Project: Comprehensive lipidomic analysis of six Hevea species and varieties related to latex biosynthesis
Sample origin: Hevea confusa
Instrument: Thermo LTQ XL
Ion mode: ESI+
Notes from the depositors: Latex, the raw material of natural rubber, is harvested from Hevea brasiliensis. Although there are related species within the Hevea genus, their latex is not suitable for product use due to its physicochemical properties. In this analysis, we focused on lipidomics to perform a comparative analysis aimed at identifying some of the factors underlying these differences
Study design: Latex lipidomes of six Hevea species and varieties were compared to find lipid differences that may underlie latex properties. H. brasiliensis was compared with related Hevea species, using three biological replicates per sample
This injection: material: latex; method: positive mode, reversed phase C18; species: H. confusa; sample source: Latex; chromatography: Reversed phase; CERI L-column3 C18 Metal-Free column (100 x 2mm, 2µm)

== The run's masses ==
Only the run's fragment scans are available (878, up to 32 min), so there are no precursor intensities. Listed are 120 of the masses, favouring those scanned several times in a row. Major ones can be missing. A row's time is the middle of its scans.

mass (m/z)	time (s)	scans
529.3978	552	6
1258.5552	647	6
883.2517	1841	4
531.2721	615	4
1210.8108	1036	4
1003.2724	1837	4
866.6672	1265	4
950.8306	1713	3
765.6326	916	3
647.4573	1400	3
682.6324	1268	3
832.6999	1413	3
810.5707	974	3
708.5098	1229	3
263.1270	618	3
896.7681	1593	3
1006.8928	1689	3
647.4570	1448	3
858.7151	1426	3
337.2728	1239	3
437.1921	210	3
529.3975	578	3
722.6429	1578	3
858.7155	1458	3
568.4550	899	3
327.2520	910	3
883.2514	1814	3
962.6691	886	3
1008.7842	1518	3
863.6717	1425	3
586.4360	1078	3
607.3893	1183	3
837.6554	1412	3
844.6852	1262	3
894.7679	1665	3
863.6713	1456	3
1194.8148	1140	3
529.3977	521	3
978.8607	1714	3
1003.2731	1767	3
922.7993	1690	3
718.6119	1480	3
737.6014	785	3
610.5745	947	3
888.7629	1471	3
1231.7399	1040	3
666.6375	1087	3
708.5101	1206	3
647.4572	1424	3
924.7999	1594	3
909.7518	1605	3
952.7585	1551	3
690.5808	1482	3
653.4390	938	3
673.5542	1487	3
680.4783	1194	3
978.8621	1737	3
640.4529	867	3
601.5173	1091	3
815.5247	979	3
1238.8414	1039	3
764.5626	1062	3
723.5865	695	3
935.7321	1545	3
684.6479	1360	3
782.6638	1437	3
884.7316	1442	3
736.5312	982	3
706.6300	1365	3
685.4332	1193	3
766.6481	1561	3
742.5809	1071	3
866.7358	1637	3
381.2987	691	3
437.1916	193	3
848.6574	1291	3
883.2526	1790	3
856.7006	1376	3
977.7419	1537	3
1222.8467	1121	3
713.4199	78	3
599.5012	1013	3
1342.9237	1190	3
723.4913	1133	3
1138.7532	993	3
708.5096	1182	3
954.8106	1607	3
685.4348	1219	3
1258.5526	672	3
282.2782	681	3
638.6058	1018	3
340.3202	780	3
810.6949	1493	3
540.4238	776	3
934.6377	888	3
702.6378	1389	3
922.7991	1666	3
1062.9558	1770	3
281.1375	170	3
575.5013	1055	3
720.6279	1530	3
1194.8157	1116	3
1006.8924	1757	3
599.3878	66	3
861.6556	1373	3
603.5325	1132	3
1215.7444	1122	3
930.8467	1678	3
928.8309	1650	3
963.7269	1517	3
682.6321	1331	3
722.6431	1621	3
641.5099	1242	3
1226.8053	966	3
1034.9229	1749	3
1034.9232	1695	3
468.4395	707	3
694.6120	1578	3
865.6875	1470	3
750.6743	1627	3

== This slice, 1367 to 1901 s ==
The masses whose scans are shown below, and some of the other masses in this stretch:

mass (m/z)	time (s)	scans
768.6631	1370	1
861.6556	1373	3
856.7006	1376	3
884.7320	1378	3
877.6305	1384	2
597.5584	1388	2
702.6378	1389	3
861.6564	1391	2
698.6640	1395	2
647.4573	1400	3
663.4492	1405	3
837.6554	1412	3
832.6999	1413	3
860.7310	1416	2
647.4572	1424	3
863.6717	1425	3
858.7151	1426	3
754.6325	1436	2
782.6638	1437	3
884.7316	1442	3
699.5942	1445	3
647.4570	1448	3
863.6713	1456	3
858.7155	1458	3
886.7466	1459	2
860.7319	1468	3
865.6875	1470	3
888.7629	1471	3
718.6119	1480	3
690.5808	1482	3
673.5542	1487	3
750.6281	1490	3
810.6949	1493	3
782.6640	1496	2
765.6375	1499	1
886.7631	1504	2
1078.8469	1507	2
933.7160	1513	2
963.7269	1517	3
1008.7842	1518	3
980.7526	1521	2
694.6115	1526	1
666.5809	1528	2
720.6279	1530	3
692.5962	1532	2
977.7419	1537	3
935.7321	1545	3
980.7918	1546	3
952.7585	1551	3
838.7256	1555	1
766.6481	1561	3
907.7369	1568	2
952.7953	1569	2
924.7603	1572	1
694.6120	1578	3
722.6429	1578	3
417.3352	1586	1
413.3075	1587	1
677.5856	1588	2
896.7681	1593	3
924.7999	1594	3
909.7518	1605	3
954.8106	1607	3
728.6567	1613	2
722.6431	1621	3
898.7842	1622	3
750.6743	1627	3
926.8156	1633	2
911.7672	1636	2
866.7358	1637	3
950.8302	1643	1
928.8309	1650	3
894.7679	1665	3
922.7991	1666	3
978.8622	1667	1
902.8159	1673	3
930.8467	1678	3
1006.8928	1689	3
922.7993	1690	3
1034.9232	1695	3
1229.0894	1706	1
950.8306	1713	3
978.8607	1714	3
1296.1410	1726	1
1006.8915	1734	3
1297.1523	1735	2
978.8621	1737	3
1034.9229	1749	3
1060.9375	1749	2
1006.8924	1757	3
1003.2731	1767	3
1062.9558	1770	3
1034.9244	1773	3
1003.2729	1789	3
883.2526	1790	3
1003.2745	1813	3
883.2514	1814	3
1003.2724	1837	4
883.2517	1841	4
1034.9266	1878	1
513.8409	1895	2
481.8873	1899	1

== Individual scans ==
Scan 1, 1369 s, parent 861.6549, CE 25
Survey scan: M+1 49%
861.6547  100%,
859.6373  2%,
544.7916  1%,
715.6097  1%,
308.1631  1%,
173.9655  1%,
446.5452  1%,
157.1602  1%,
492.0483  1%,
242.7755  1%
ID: The ion is C53H90NaO7+. Another ion of the same compound would help confirm this.

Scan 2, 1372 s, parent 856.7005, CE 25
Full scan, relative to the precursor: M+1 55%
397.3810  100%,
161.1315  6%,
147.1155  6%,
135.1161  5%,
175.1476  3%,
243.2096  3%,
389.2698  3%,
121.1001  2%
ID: C53H94NO7+; most likely C53H90O7 as [M+NH4]+. No structure assigned. Estimated probability 0.96.
Assigned peaks:
397.3810: C29H49+
161.1315: C12H17+
147.1155: C11H15+
135.1161: C10H15+
Ranked candidates for C53H90O7 [M+NH4]+:
CCCCCC=CCC=CCCCCCCCC(=O)OCC1OC(OC2CCC3(C)C(=CCC4C3CCC3(C)C(C(C)CCC(CC)C(C)C)CCC43)C2)C(O)C(O)C1O, p=29%
CCCCCC=CCC=CCCCCCCCC(=O)OC1C(O)C(CO)OC(OC2CCC3(C)C(=CCC4C3CCC3(C)C(C(C)CCC(CC)C(C)C)CCC43)C2)C1O, p=7%
other, p=64%

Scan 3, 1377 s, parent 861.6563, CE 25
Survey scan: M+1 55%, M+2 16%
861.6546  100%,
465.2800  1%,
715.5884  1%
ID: Elutes with scan 2, and together they fit one molecule, C53H90O7, as [M+NH4]+ there and [M+Na]+ here. Tentatively CCCCCCC=CCC=CCCCCCCC(=O)OCC1OC(OC2CCC3(C)C(=CCC4C3CCC3(C)C(C(C)CCC(CC)C(C)C)CCC43)C2)C(O)C(O)C1O or a related isomer (C53H90O7, [M+Na]+). Another ion of the same compound would help confirm this. Estimated probability 0.52.
Assigned peaks:
861.6546: C53H90NaO7+ precursor
465.2800: C24H42NaO7+

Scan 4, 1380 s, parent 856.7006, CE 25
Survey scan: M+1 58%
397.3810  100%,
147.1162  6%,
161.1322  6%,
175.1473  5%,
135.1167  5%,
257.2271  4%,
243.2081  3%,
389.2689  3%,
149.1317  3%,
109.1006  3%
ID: Comes out with scan 3, and together they fit one molecule, C53H90O7, as [M+Na]+ there and [M+NH4]+ here. The ion is then C53H94NO7+.
Assigned peaks:
397.3810: C29H49+
175.1473: C13H19+
161.1322: C12H17+
147.1162: C11H15+
135.1167: C10H15+
Ranked candidates for C53H90O7 [M+NH4]+:
CCCCCC=CCC=CCCCCCCCC(=O)OCC1OC(OC2CCC3(C)C(=CCC4C3CCC3(C)C(C(C)CCC(CC)C(C)C)CCC43)C2)C(O)C(O)C1O, p=29%
CCCCCC=CCC=CCCCCCCCC(=O)OC1C(O)C(CO)OC(OC2CCC3(C)C(=CCC4C3CCC3(C)C(C(C)CCC(CC)C(C)C)CCC43)C2)C1O, p=7%
other, p=64%

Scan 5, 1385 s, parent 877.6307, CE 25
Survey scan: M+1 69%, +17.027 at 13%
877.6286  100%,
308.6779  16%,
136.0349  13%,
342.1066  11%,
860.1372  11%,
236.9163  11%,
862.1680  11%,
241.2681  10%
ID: The ion is C53H90KO7+. Another ion of the same compound would help confirm this.

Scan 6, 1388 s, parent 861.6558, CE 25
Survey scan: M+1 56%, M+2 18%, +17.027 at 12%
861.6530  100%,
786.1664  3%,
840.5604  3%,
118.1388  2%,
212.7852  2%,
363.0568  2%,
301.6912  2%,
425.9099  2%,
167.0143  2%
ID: Best ion formula, uncertain: C53H90NaO7+. Another ion of the same compound would help confirm this.

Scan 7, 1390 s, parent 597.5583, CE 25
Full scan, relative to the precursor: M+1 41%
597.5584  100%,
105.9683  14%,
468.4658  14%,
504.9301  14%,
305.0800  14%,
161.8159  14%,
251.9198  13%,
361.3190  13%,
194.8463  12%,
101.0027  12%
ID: Likely inorganic or metal-containing ion. Estimated probability 0.65.

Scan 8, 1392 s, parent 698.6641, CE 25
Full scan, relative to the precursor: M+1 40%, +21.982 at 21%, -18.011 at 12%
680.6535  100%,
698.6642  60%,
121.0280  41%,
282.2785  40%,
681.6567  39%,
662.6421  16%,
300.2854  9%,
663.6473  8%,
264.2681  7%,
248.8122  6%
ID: C43H88NO5+; most likely C43H87NO5 as [M+H]+. No structure assigned. Estimated probability 0.96.
Assigned peaks:
698.6642: C43H88NO5+ precursor
680.6535: C43H86NO4+ loss of H2O
662.6421: C43H84NO3+ loss of 2 H2O
282.2785: C18H36NO+
264.2681: C18H34N+
121.0280: C7H5O2+

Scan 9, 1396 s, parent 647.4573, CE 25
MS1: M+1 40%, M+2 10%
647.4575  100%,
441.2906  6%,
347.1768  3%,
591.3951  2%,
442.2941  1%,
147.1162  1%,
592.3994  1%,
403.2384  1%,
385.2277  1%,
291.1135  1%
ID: Fragments with one fitting formula: 147.1162 C11H15+. Tentative formulas, best first: C32H63N4O9+, score 0.10. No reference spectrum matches.

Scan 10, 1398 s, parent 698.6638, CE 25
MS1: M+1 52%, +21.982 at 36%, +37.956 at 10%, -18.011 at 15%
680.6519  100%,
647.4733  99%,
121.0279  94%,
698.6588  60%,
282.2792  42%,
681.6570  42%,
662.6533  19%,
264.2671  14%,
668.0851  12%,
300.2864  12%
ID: Best ion formula, uncertain: C43H88NO5+. A better scan would help confirm this.

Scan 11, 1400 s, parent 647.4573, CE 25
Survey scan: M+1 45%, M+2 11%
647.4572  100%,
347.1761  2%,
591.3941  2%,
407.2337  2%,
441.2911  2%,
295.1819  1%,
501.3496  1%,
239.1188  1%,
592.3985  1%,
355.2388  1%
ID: C42H64O3P+; most likely C42H63O3P as [M+H]+. No structure assigned. Estimated probability 0.83. Likely class: Benzene and substituted derivatives.
Assigned peaks:
647.4572: C42H64O3P+ precursor
591.3941: C38H56O3P+ loss of C4H8
355.2388: C20H36O3P+
347.1761: C20H28O3P+

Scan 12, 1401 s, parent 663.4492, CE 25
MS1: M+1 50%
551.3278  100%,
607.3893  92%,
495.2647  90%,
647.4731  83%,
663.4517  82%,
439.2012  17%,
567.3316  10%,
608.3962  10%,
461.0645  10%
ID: The ion is C42H64O4P+. Estimated probability 1.00.
Assigned peaks:
663.4517: C42H64O4P+ precursor
607.3893: C38H56O4P+ loss of C4H8
495.2647: C30H40O4P+ loss of C12H24
439.2012: C26H32O4P+

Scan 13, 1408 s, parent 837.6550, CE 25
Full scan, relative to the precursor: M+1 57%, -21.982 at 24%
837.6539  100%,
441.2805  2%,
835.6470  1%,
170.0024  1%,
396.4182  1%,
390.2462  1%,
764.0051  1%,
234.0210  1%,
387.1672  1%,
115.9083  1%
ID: Best ion formula, uncertain: C51H90NaO7+. Another ion of the same compound would help confirm this.

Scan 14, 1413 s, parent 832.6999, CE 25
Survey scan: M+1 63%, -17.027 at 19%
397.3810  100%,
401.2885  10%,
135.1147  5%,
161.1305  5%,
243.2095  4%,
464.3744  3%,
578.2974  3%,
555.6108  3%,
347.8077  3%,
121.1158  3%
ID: Sitoindoside I, CCCCCCCCCCCCCCCC(=O)OCC1OC(OC2CCC3(C)C(=CCC4C3CCC3(C)C(C(C)CCC(CC)C(C)C)CCC43)C2)C(O)C(O)C1O or a close isomer (C51H90O7, [M+NH4]+). Estimated probability 0.92.
Assigned peaks:
401.2885: C22H41O6+
397.3810: C29H49+
Ranked candidates for C51H90O7 [M+NH4]+:
Sitoindoside I, CCCCCCCCCCCCCCCC(=O)OCC1OC(OC2CCC3(C)C(=CCC4C3CCC3(C)C(C(C)CCC(CC)C(C)C)CCC43)C2)C(O)C(O)C1O, p=15%
CCC(CCC(C)C1CCC2C3CC=C4CC(OC5OC(COC(=O)CCCCCCCCCCCCC(C)C)C(O)C(O)C5O)CCC4(C)C3CCC12C)C(C)C, p=7%
CCCCCCCCCCCCCCCC(=O)OC1C(CO)OC(OC2CCC3(C)C(=CCC4C3CCC3(C)C(C(C)CCC(CC)C(C)C)CCC43)C2)C(O)C1O, p=4%
CCCCCCCCCCCCCCCC(=O)OC1C(O)C(CO)OC(OC2CCC3(C)C(=CCC4C3CCC3(C)C(C(C)CCC(CC)C(C)C)CCC43)C2)C1O, p=3%
other, p=71%

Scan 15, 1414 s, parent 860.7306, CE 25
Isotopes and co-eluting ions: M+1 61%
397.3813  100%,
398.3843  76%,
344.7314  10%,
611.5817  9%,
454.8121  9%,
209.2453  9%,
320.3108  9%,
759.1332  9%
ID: [M+NH4]+ of C53H94O7; probably CCCCCCCCCCCCCCCCCC(=O)OCC1OC(OC2CCC3(C)C(=CCC4C3CCC3(C)C(C(C)CCC(CC)C(C)C)CCC43)C2)C(O)C(O)C1O or a near isomer. Estimated probability 0.77.
Assigned peaks:
397.3813: C29H49+
Ranked candidates for C53H94O7 [M+NH4]+:
CCCCCCCCCCCCCCCCCC(=O)OCC1OC(OC2CCC3(C)C(=CCC4C3CCC3(C)C(C(C)CCC(CC)C(C)C)CCC43)C2)C(O)C(O)C1O, p=44%
CCCCCCCCCCCCCCCCCCC(=O)OCC1OC(OC2CCC3(C)C(=CCC4C3CCC3(C)C(C(C)CCC(C)C(C)C)CCC43)C2)C(O)C(O)C1O, p=3%
other, p=53%

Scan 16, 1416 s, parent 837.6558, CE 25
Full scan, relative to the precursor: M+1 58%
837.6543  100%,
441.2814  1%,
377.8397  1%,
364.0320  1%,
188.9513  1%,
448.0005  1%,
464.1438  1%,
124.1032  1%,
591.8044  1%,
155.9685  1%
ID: Elutes with scan 14, and the two masses fit one molecule, C51H90O7, as [M+NH4]+ there and [M+Na]+ here. The ion is then C51H90NaO7+.

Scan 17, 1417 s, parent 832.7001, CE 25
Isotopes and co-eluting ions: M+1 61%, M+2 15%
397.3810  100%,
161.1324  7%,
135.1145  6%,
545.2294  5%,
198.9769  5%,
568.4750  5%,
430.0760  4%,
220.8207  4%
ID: [M+NH4]+ of C51H90O7; probably Sitoindoside I, CCCCCCCCCCCCCCCC(=O)OCC1OC(OC2CCC3(C)C(=CCC4C3CCC3(C)C(C(C)CCC(CC)C(C)C)CCC43)C2)C(O)C(O)C1O or a near isomer. Estimated probability 0.80. Likely class: Steroids and steroid derivatives.
Assigned peaks:
397.3810: C29H49+
161.1324: C12H17+
Ranked candidates for C51H90O7 [M+NH4]+:
Sitoindoside I, CCCCCCCCCCCCCCCC(=O)OCC1OC(OC2CCC3(C)C(=CCC4C3CCC3(C)C(C(C)CCC(CC)C(C)C)CCC43)C2)C(O)C(O)C1O, p=32%
CCCCCCCCCCCCCCCC(=O)OCC1OC(O)C(O)C(OC2CCC3(C)C(=CCC4C3CCC3(C)C(C(C)CCC(CC)C(C)C)CCC43)C2)C1O, p=17%
other, p=51%

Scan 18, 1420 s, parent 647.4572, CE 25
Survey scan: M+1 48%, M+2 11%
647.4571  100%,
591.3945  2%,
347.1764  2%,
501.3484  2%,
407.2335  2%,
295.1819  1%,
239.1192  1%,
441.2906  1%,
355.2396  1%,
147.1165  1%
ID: C42H64O3P+; most likely C42H63O3P as [M+H]+. No structure assigned. Estimated probability 0.82.
Assigned peaks:
647.4571: C42H64O3P+ precursor
591.3945: C38H56O3P+ loss of C4H8
355.2396: C27H31+
347.1764: C20H28O3P+
147.1165: C11H15+

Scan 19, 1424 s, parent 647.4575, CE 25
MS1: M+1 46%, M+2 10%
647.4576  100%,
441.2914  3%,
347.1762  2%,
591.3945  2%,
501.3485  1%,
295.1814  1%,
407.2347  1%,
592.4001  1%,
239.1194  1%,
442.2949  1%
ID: C42H64O3P+; most likely C42H63O3P as [M+H]+. No structure assigned. Estimated probability 0.83.
Assigned peaks:
647.4576: C42H64O3P+ precursor
591.3945: C38H56O3P+ loss of C4H8
347.1762: C20H28O3P+

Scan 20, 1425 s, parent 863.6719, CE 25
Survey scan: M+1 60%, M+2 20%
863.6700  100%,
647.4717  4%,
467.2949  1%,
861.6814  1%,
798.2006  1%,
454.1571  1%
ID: The ion is C53H92NaO7+. Another ion of the same compound would help confirm this.

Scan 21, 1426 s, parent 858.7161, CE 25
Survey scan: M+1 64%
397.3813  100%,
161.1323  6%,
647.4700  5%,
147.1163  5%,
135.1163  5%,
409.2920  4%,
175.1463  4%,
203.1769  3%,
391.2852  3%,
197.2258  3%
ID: Sitoindoside II, CCCCCCCCC=CCCCCCCCC(=O)OCC1OC(OC2CCC3(C)C(=CCC4C3CCC3(C)C(C(C)CCC(CC)C(C)C)CCC43)C2)C(O)C(O)C1O or a close isomer (C53H92O7, [M+NH4]+). Estimated probability 0.95. Likely class: Steroids and steroid derivatives.
Assigned peaks:
409.2920: C24H41O5+
397.3813: C29H49+
161.1323: C12H17+
147.1163: C11H15+
135.1163: C10H15+
Ranked candidates for C53H92O7 [M+NH4]+:
Sitoindoside II, CCCCCCCCC=CCCCCCCCC(=O)OCC1OC(OC2CCC3(C)C(=CCC4C3CCC3(C)C(C(C)CCC(CC)C(C)C)CCC43)C2)C(O)C(O)C1O, p=45%
other, p=55%

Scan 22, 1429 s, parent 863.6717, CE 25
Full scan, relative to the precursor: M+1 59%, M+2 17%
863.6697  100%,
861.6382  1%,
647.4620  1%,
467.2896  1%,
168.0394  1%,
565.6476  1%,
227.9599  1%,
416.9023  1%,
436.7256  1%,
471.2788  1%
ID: Appears at about the same time as scan 21, and together they fit one molecule, C53H92O7, as [M+NH4]+ there and [M+Na]+ here. That would make the ion C53H92NaO7+.

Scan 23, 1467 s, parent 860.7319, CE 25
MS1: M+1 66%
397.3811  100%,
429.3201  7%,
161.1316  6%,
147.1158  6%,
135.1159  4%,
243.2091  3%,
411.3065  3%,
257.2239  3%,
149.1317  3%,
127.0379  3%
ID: C53H94O7, [M+NH4]+: CCCCCCCCCCCCCCCCCC(=O)OCC1OC(OC2CCC3(C)C(=CCC4C3CCC3(C)C(C(C)CCC(CC)C(C)C)CCC43)C2)C(O)C(O)C1O or an isomer (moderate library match). Branching and double-bond position are not determined by this spectrum.
Assigned peaks:
429.3201: C24H45O6+
397.3811: C29H49+
243.2091: C18H27+
161.1316: C12H17+
147.1158: C11H15+
135.1159: C10H15+

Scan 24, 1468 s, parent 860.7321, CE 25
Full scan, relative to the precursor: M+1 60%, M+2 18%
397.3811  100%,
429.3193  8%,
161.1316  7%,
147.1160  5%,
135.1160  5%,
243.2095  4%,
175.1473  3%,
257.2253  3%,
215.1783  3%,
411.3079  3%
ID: [M+NH4]+ of C53H94O7; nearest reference CCCCCCCCCCCCCCCCCC(=O)OCC1OC(OC2CCC3(C)C(=CCC4C3CCC3(C)C(C(C)CCC(CC)C(C)C)CCC43)C2)C(O)C(O)C1O, or a close isomer. Chain isomers are possible.
Assigned peaks:
429.3193: C24H45O6+
397.3811: C29H49+
257.2253: C19H29+
243.2095: C18H27+
215.1783: C16H23+
175.1473: C13H19+
161.1316: C12H17+
147.1160: C11H15+
135.1160: C10H15+

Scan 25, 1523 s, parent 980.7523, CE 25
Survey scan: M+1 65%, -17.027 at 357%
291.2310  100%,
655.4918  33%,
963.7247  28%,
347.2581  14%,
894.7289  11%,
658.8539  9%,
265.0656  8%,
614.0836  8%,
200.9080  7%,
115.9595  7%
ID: Best ion formula, uncertain: C60H102NO9+. Estimated probability 0.53.
Assigned peaks:
963.7247: C60H99O9+ loss of NH3
655.4918: C41H67O6+
347.2581: C25H33N+•
291.2310: C19H31O2+
Ranked candidates for C60H98O9 [M+NH4]+:
CCCCCc1cc(C)c(CCCCCCCCC(=O)OCC(COC(=O)CCCCCCCCc2oc(CCCCC)cc2C)OC(=O)CCCCCCCCc2oc(CCCCC)cc2C)o1 (in silico), p=21%
other, p=79%

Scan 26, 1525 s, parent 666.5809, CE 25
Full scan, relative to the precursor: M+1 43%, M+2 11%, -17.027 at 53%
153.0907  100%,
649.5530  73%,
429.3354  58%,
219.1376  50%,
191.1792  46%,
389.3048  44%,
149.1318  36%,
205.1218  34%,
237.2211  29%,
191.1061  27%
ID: C44H76NO3+; most likely C44H72O3 as [M+NH4]+. No structure assigned. Estimated probability 0.94.
Assigned peaks:
649.5530: C44H73O3+ loss of NH3
429.3354: C28H45O3+
237.2211: C16H29O+
219.1376: C14H19O2+
205.1218: C13H17O2+
191.1792: C14H23+
191.1061: C12H15O2+
153.0907: C9H13O2+
149.1318: C11H17+
Ranked candidates for C44H72O3 [M+NH4]+:
CCCCCCCCCCCCCCCC(=O)Oc1cc2c(c(C)c1C)OC(C)(CCC=C(C)CCC=C(C)CCC=C(C)C)CC2 (in silico), p=9%
CCCCCCCCCCCCCCC(=O)Oc1c(C)c(C)c2c(c1C)CCC(C)(CCC=C(C)CCC=C(C)CCC=C(C)C)O2 (in silico), p=4%
CCCCCCCCCCCCCCCC(=O)Oc1cc(C)c2c(c1C)CCC(C)(CCC=C(C)CCC=C(C)CCC=C(C)C)O2 (in silico), p=3%
other, p=84%

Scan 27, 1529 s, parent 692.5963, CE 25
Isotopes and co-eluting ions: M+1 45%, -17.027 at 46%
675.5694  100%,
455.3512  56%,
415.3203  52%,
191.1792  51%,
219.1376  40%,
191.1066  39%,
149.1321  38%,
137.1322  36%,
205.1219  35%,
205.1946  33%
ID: C46H78NO3+; most likely C46H74O3 as [M+NH4]+. No structure assigned. Estimated probability 0.92.
Assigned peaks:
675.5694: C46H75O3+ loss of NH3
219.1376: C14H19O2+
205.1946: C15H25+
205.1219: C13H17O2+
191.1792: C14H23+
191.1066: C12H15O2+
149.1321: C11H17+
137.1322: C10H17+
Ranked candidates for C46H74O3 [M+NH4]+:
CCCCCCCCC=CCCCCCCCC(=O)Oc1cc2c(c(C)c1C)OC(C)(CCC=C(C)CCC=C(C)CCC=C(C)C)CC2 (in silico), p=17%
CCCCCCCCC=CCCCCCCCC(=O)Oc1cc(C)c2c(c1C)CCC(C)(CCC=C(C)CCC=C(C)CCC=C(C)C)O2 (in silico), p=4%
other, p=79%

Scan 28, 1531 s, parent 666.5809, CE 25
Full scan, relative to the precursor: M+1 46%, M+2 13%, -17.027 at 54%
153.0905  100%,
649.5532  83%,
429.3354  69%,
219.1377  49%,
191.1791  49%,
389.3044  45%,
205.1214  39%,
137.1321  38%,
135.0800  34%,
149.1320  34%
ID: C44H76NO3+; most likely C44H72O3 as [M+NH4]+. No structure assigned. Estimated probability 0.93.
Assigned peaks:
649.5532: C44H73O3+ loss of NH3
429.3354: C28H45O3+
219.1377: C14H19O2+
205.1214: C13H17O2+
191.1791: C14H23+
153.0905: C9H13O2+
149.1320: C11H17+
137.1321: C10H17+
135.0800: C9H11O+
Ranked candidates for C44H72O3 [M+NH4]+:
CCCCCCCCCCCCCCCC(=O)Oc1cc2c(c(C)c1C)OC(C)(CCC=C(C)CCC=C(C)CCC=C(C)C)CC2 (in silico), p=9%
CCCCCCCCCCCCCCC(=O)Oc1c(C)c(C)c2c(c1C)CCC(C)(CCC=C(C)CCC=C(C)CCC=C(C)C)O2 (in silico), p=4%
CCCCCCCCCCCCCCCC(=O)Oc1cc(C)c2c(c1C)CCC(C)(CCC=C(C)CCC=C(C)CCC=C(C)C)O2 (in silico), p=3%
other, p=84%

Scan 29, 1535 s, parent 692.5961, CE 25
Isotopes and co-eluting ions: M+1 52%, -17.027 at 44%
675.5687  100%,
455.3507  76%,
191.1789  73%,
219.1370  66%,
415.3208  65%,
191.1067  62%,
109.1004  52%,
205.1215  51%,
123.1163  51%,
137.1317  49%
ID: C46H78NO3+; most likely C46H74O3 as [M+NH4]+. No structure assigned. Estimated probability 0.91.
Assigned peaks:
675.5687: C46H75O3+ loss of NH3
455.3507: C30H47O3+
219.1370: C14H19O2+
205.1215: C13H17O2+
191.1789: C14H23+
191.1067: C12H15O2+
137.1317: C10H17+
123.1163: C9H15+
109.1004: C8H13+
Ranked candidates for C46H74O3 [M+NH4]+:
CCCCCCCCC=CCCCCCCCC(=O)Oc1cc2c(c(C)c1C)OC(C)(CCC=C(C)CCC=C(C)CCC=C(C)C)CC2 (in silico), p=17%
CCCCCCCCC=CCCCCCCCC(=O)Oc1cc(C)c2c(c1C)CCC(C)(CCC=C(C)CCC=C(C)CCC=C(C)C)O2 (in silico), p=4%
other, p=79%

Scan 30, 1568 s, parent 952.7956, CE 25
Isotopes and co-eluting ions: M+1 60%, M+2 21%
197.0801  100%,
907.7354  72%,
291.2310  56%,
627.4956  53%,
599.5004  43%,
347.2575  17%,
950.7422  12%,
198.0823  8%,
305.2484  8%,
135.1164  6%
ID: Neutral losses: C2H7N to 907.7354. Fragments with one fitting formula: 135.1164 C10H15+. Formula: undetermined. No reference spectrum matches.

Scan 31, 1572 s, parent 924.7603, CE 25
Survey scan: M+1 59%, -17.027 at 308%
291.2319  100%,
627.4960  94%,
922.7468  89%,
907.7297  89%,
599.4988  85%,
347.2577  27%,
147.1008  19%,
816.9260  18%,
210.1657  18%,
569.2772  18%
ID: Neutral losses: NH3 to 907.7297. Fragments with one fitting formula: 147.1008 C7H15O3+. Formula: undetermined. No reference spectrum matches.

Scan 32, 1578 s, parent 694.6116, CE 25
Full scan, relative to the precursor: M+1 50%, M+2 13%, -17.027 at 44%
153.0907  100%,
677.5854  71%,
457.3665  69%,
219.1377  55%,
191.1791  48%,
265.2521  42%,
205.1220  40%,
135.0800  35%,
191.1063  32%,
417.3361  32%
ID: C46H80NO3+; most likely C46H76O3 as [M+NH4]+. No structure assigned. Estimated probability 0.91. Likely class: Prenol lipids.
Assigned peaks:
677.5854: C46H77O3+ loss of NH3
457.3665: C30H49O3+
265.2521: C18H33O+
219.1377: C14H19O2+
205.1220: C13H17O2+
191.1791: C14H23+
191.1063: C12H15O2+
153.0907: C9H13O2+
135.0800: C9H11O+
Ranked candidates for C46H76O3 [M+NH4]+:
CCCCCCCCCCCCCCCCCC(=O)Oc1cc2c(c(C)c1C)OC(C)(CCC=C(C)CCC=C(C)CCC=C(C)C)CC2 (in silico), p=11%
other, p=89%

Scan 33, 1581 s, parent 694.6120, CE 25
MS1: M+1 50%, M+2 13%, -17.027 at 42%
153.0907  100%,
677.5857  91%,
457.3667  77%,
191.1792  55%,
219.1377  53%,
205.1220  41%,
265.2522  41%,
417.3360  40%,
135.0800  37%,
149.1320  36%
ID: C46H80NO3+; most likely C46H76O3 as [M+NH4]+. No structure assigned. Estimated probability 0.91. Likely class: Prenol lipids.
Assigned peaks:
457.3667: C30H49O3+
265.2522: C18H33O+
219.1377: C14H19O2+
205.1220: C13H17O2+
191.1792: C14H23+
153.0907: C9H13O2+
149.1320: C11H17+
135.0800: C9H11O+
Ranked candidates for C46H76O3 [M+NH4]+:
CCCCCCCCCCCCCCCCCC(=O)Oc1cc2c(c(C)c1C)OC(C)(CCC=C(C)CCC=C(C)CCC=C(C)C)CC2 (in silico), p=11%
other, p=89%

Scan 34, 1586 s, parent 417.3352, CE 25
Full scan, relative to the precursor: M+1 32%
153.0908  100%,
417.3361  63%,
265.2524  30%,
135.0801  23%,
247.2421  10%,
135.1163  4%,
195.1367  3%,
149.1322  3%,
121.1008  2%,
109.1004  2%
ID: The ion is C27H45O3+. Estimated probability 0.93.
Assigned peaks:
417.3361: C27H45O3+ precursor
153.0908: C9H13O2+
135.0801: C9H11O+

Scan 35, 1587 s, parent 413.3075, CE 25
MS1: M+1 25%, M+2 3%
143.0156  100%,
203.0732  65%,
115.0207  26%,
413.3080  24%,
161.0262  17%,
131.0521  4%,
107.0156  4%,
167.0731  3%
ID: Best ion formula, uncertain: C24H45O3S+. Possibly formed in the source. Estimated probability 0.76.
Assigned peaks:
413.3080: C24H45O3S+ precursor
203.0732: C9H15O3S+
161.0262: C6H9O3S+
143.0156: C6H7O2S+
115.0207: C5H7OS+

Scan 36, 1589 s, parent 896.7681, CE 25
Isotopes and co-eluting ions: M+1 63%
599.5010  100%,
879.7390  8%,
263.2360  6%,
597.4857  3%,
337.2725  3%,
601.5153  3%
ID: [M+NH4]+ of TG 54:6, C57H98O6 (rule-based lipid annotation).
Assigned peaks:
879.7390: C57H99O6+ loss of NH3
599.5010: C39H67O4+
263.2360: C18H31O+

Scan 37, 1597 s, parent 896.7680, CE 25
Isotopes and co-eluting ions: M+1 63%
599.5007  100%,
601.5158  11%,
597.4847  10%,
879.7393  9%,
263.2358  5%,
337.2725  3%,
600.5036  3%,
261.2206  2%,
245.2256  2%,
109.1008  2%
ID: Level 3: TG 54:6 | C57H98O6 | [M+NH4]+.
Assigned peaks:
879.7393: C57H99O6+ loss of NH3
601.5158: C39H69O4+
599.5007: C39H67O4+
597.4847: C39H65O4+
263.2358: C18H31O+

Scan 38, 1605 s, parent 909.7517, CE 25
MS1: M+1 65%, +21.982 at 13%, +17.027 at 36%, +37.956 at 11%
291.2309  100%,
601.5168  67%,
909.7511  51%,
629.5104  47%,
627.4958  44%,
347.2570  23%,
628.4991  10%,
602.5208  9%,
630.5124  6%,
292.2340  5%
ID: C58H101O7+; most likely C58H100O7 as [M+H]+. No structure assigned. Estimated probability 0.94. Likely class: Glycerolipids.
Assigned peaks:
909.7511: C58H101O7+ precursor
629.5104: C40H69O5+
627.4958: C40H67O5+
601.5168: C39H69O4+
347.2570: C22H35O3+
291.2309: C19H31O2+
Ranked candidates for C58H100O7 [M+H]+:
CCCCCC=CCC=CCCCCCCCC(=O)OC(COC(=O)CCCCCCCC=CCCCCCCCC)COC(=O)CCCCCCCCc1oc(CCCCC)cc1C (in silico), p=17%
other, p=83%

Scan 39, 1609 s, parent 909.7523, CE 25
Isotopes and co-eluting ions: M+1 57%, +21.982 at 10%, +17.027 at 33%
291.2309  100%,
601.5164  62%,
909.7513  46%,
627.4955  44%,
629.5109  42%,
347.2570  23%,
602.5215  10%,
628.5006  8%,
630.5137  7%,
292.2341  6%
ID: C58H101O7+; most likely C58H100O7 as [M+H]+. No structure assigned. Estimated probability 0.93. Likely class: Glycerolipids.
Assigned peaks:
909.7513: C58H101O7+ precursor
629.5109: C40H69O5+
627.4955: C40H67O5+
601.5164: C39H69O4+
347.2570: C22H35O3+
291.2309: C19H31O2+
Ranked candidates for C58H100O7 [M+H]+:
CCCCCC=CCC=CCCCCCCCC(=O)OC(COC(=O)CCCCCCCC=CCCCCCCCC)COC(=O)CCCCCCCCc1oc(CCCCC)cc1C (in silico), p=17%
other, p=83%

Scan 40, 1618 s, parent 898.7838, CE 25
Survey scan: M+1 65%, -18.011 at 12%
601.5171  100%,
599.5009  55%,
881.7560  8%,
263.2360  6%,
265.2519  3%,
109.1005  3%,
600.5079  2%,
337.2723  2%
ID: Lipid: TG 54:5 (C57H100O6, [M+NH4]+).
Assigned peaks:
881.7560: C57H101O6+ loss of NH3
601.5171: C39H69O4+
599.5009: C39H67O4+
263.2360: C18H31O+

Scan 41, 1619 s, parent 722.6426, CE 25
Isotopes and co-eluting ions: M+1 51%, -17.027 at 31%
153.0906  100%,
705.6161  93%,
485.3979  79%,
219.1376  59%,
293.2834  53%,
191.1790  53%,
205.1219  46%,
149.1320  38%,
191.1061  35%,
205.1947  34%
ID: C48H84NO3+; most likely C48H80O3 as [M+NH4]+. No structure assigned. Estimated probability 0.95.
Assigned peaks:
705.6161: C48H81O3+ loss of NH3
485.3979: C32H53O3+
293.2834: C20H37O+
219.1376: C14H19O2+
205.1947: C15H25+
205.1219: C13H17O2+
191.1790: C14H23+
191.1061: C12H15O2+
153.0906: C9H13O2+
149.1320: C11H17+

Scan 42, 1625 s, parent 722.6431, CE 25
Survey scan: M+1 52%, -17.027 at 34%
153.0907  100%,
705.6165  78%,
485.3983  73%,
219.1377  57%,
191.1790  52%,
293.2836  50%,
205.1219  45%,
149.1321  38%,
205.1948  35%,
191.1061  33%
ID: C48H84NO3+; most likely C48H80O3 as [M+NH4]+. No structure assigned. Estimated probability 0.95.
Assigned peaks:
705.6165: C48H81O3+ loss of NH3
219.1377: C14H19O2+
205.1948: C15H25+
205.1219: C13H17O2+
191.1790: C14H23+
191.1061: C12H15O2+
153.0907: C9H13O2+
149.1321: C11H17+

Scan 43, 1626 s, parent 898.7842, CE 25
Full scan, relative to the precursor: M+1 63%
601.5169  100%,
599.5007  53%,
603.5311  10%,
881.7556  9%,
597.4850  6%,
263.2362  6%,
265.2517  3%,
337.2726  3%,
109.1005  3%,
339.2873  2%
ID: [M+NH4]+ of TG 54:5, C57H100O6 (rule-based lipid annotation).
Assigned peaks:
881.7556: C57H101O6+ loss of NH3
603.5311: C39H71O4+
601.5169: C39H69O4+
599.5007: C39H67O4+
597.4850: C39H65O4+
263.2362: C18H31O+

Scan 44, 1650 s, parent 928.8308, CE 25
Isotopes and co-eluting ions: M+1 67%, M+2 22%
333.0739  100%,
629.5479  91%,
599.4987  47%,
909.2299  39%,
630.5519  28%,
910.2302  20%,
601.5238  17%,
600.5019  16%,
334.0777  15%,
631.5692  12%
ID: triacylglycerol; TG 56:4; C59H106O6; [M+NH4]+.
Assigned peaks:
629.5479: C41H73O4+
599.4987: C39H67O4+

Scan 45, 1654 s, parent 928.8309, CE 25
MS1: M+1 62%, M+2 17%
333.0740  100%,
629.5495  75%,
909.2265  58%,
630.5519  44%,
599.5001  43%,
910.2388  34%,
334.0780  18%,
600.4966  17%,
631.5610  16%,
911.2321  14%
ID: [M+NH4]+ of TG 56:4, C59H106O6 (rule-based lipid annotation).
Assigned peaks:
631.5610: C41H75O4+
600.4966: C38H66NO4+
599.5001: C39H67O4+

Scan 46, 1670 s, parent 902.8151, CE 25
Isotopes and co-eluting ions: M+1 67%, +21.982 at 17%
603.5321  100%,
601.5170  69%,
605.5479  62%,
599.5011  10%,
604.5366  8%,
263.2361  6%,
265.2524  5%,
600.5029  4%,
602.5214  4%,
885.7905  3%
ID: Lipid: TG 54:3 (C57H104O6, [M+NH4]+).
Assigned peaks:
605.5479: C39H73O4+
603.5321: C39H71O4+
601.5170: C39H69O4+
263.2361: C18H31O+

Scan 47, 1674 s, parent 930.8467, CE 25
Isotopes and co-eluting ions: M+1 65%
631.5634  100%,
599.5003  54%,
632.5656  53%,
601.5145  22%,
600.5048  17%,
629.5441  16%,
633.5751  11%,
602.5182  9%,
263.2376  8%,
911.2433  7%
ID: triacylglycerol; TG 56:3; C59H108O6; [M+NH4]+. Sum composition; the individual chains are not resolved.
Assigned peaks:
631.5634: C41H75O4+
601.5145: C39H69O4+

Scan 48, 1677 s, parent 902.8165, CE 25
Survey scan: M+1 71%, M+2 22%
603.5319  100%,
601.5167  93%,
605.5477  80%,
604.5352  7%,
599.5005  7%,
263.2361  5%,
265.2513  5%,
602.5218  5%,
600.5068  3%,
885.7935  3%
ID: triacylglycerol; TG 54:3; C57H104O6; [M+NH4]+.
Assigned peaks:
605.5477: C39H73O4+
603.5319: C39H71O4+
601.5167: C39H69O4+
265.2513: C18H33O+
263.2361: C18H31O+

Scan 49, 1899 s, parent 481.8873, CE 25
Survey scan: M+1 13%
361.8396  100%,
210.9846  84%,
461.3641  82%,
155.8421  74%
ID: Likely inorganic or metal-containing ion. Estimated probability 0.65.

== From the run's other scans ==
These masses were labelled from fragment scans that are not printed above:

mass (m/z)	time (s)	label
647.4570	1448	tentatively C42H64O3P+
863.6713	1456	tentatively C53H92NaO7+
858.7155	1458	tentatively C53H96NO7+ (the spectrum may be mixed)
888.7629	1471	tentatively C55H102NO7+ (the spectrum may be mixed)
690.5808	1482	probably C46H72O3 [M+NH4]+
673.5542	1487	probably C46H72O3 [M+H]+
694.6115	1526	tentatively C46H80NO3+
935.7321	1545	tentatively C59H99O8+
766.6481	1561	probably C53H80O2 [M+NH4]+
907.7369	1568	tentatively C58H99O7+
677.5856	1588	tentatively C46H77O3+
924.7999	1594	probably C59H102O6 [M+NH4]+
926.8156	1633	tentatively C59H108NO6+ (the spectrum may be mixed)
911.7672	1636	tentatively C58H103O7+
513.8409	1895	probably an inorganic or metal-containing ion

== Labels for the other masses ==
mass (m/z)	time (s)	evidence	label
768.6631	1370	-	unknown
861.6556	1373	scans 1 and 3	tentatively CCCCCCC=CCC=CCCCCCCC(=O)OCC1OC(OC2CCC3(C)C(=CCC4C3CCC3(C)C(C(C)CCC(CC)C(C)C)CCC43)C2)C(O)C(O)C1O or an isomer, C53H90O7 [M+Na]+
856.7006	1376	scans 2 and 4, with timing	probably [M+NH4]+ of the molecule that gives 861.6556 (C53H90O7)
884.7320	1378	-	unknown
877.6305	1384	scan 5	probably C53H90KO7+
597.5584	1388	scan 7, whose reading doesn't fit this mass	unknown
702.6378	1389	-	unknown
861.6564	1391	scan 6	tentatively C53H90NaO7+
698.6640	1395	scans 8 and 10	probably C43H87NO5 [M+H]+
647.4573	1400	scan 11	probably C42H63O3P [M+H]+
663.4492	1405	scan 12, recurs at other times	C42H64O4P+ (perhaps background, or a peak's tail)
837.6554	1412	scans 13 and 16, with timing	probably [M+Na]+ of the molecule that gives 832.6999 (Sitoindoside I or an isomer)
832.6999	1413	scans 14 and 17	Sitoindoside I or an isomer, C51H90O7 [M+NH4]+
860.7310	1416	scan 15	likely CCCCCCCCCCCCCCCCCC(=O)OCC1OC(OC2CCC3(C)C(=CCC4C3CCC3(C)C(C(C)CCC(CC)C(C)C)CCC43)C2)C(O)C(O)C1O or an isomer, C53H94O7 [M+NH4]+
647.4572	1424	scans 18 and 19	probably C42H63O3P [M+H]+
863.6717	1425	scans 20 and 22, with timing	probably [M+Na]+ of the molecule that gives 858.7151 (Sitoindoside II or an isomer)
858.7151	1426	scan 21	Sitoindoside II or an isomer, C53H92O7 [M+NH4]+
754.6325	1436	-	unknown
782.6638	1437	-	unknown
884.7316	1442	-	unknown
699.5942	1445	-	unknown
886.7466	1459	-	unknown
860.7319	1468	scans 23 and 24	tentatively CCCCCCCCCCCCCCCCCC(=O)OCC1OC(OC2CCC3(C)C(=CCC4C3CCC3(C)C(C(C)CCC(CC)C(C)C)CCC43)C2)C(O)C(O)C1O or an isomer, C53H94O7 [M+NH4]+
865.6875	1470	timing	probably [M+Na]+ of the molecule that gives 860.7319 (C53H94O7)
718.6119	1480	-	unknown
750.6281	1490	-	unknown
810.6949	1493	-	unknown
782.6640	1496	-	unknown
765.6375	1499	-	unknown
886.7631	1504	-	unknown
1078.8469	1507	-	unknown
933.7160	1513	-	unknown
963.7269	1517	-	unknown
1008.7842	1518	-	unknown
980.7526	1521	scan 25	tentatively C60H102NO9+
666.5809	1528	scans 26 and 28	probably C44H72O3 [M+NH4]+
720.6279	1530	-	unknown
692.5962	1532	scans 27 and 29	probably C46H74O3 [M+NH4]+
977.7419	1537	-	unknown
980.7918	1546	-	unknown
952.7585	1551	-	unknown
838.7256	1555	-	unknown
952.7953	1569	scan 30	unknown
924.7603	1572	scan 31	unknown
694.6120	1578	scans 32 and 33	probably C46H76O3 [M+NH4]+
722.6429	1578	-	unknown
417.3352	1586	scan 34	C27H45O3+
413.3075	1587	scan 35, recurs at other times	tentatively C24H45O3S+ (perhaps background, or a peak's tail)
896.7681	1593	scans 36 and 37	TG 54:6, C57H98O6 [M+NH4]+
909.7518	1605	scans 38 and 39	probably C58H100O7 [M+H]+
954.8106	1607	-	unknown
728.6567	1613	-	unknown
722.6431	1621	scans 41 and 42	probably C48H80O3 [M+NH4]+
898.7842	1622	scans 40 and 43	TG 54:5, C57H100O6 [M+NH4]+
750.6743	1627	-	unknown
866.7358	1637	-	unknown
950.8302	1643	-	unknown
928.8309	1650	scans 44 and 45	TG 56:4, C59H106O6 [M+NH4]+
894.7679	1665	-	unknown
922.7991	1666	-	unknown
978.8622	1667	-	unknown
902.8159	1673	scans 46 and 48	TG 54:3, C57H104O6 [M+NH4]+
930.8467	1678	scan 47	TG 56:3, C59H108O6 [M+NH4]+
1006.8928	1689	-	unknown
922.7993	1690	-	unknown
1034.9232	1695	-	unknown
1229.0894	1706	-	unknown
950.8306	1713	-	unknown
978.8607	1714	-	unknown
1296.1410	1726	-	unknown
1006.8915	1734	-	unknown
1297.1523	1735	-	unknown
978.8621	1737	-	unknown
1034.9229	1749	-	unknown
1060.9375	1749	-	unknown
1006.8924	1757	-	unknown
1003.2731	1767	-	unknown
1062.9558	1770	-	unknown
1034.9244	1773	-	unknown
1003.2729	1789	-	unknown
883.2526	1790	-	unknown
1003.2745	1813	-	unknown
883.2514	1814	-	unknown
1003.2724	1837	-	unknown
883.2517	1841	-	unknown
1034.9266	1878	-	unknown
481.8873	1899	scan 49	probably an inorganic or metal-containing ion

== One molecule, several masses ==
- At 1373 s, 2 masses probably come from one molecule, tentatively CCCCCCC=CCC=CCCCCCCC(=O)OCC1OC(OC2CCC3(C)C(=CCC4C3CCC3(C)C(C(C)CCC(CC)C(C)C)CCC43)C2)C(O)C(O)C1O or an isomer (C53H90O7): 861.6556 [M+Na]+ and 856.7006 [M+NH4]+.
- At 1413 s, 2 masses probably come from one molecule, Sitoindoside I or an isomer (C51H90O7): 832.6999 [M+NH4]+ and 837.6554 [M+Na]+.
- At 1426 s, 2 masses probably come from one molecule, Sitoindoside II or an isomer (C53H92O7): 858.7151 [M+NH4]+ and 863.6717 [M+Na]+.
- At 1468 s, 2 masses probably come from one molecule, tentatively CCCCCCCCCCCCCCCCCC(=O)OCC1OC(OC2CCC3(C)C(=CCC4C3CCC3(C)C(C(C)CCC(CC)C(C)C)CCC43)C2)C(O)C(O)C1O or an isomer (C53H94O7): 860.7319 [M+NH4]+ and 865.6875 [M+Na]+.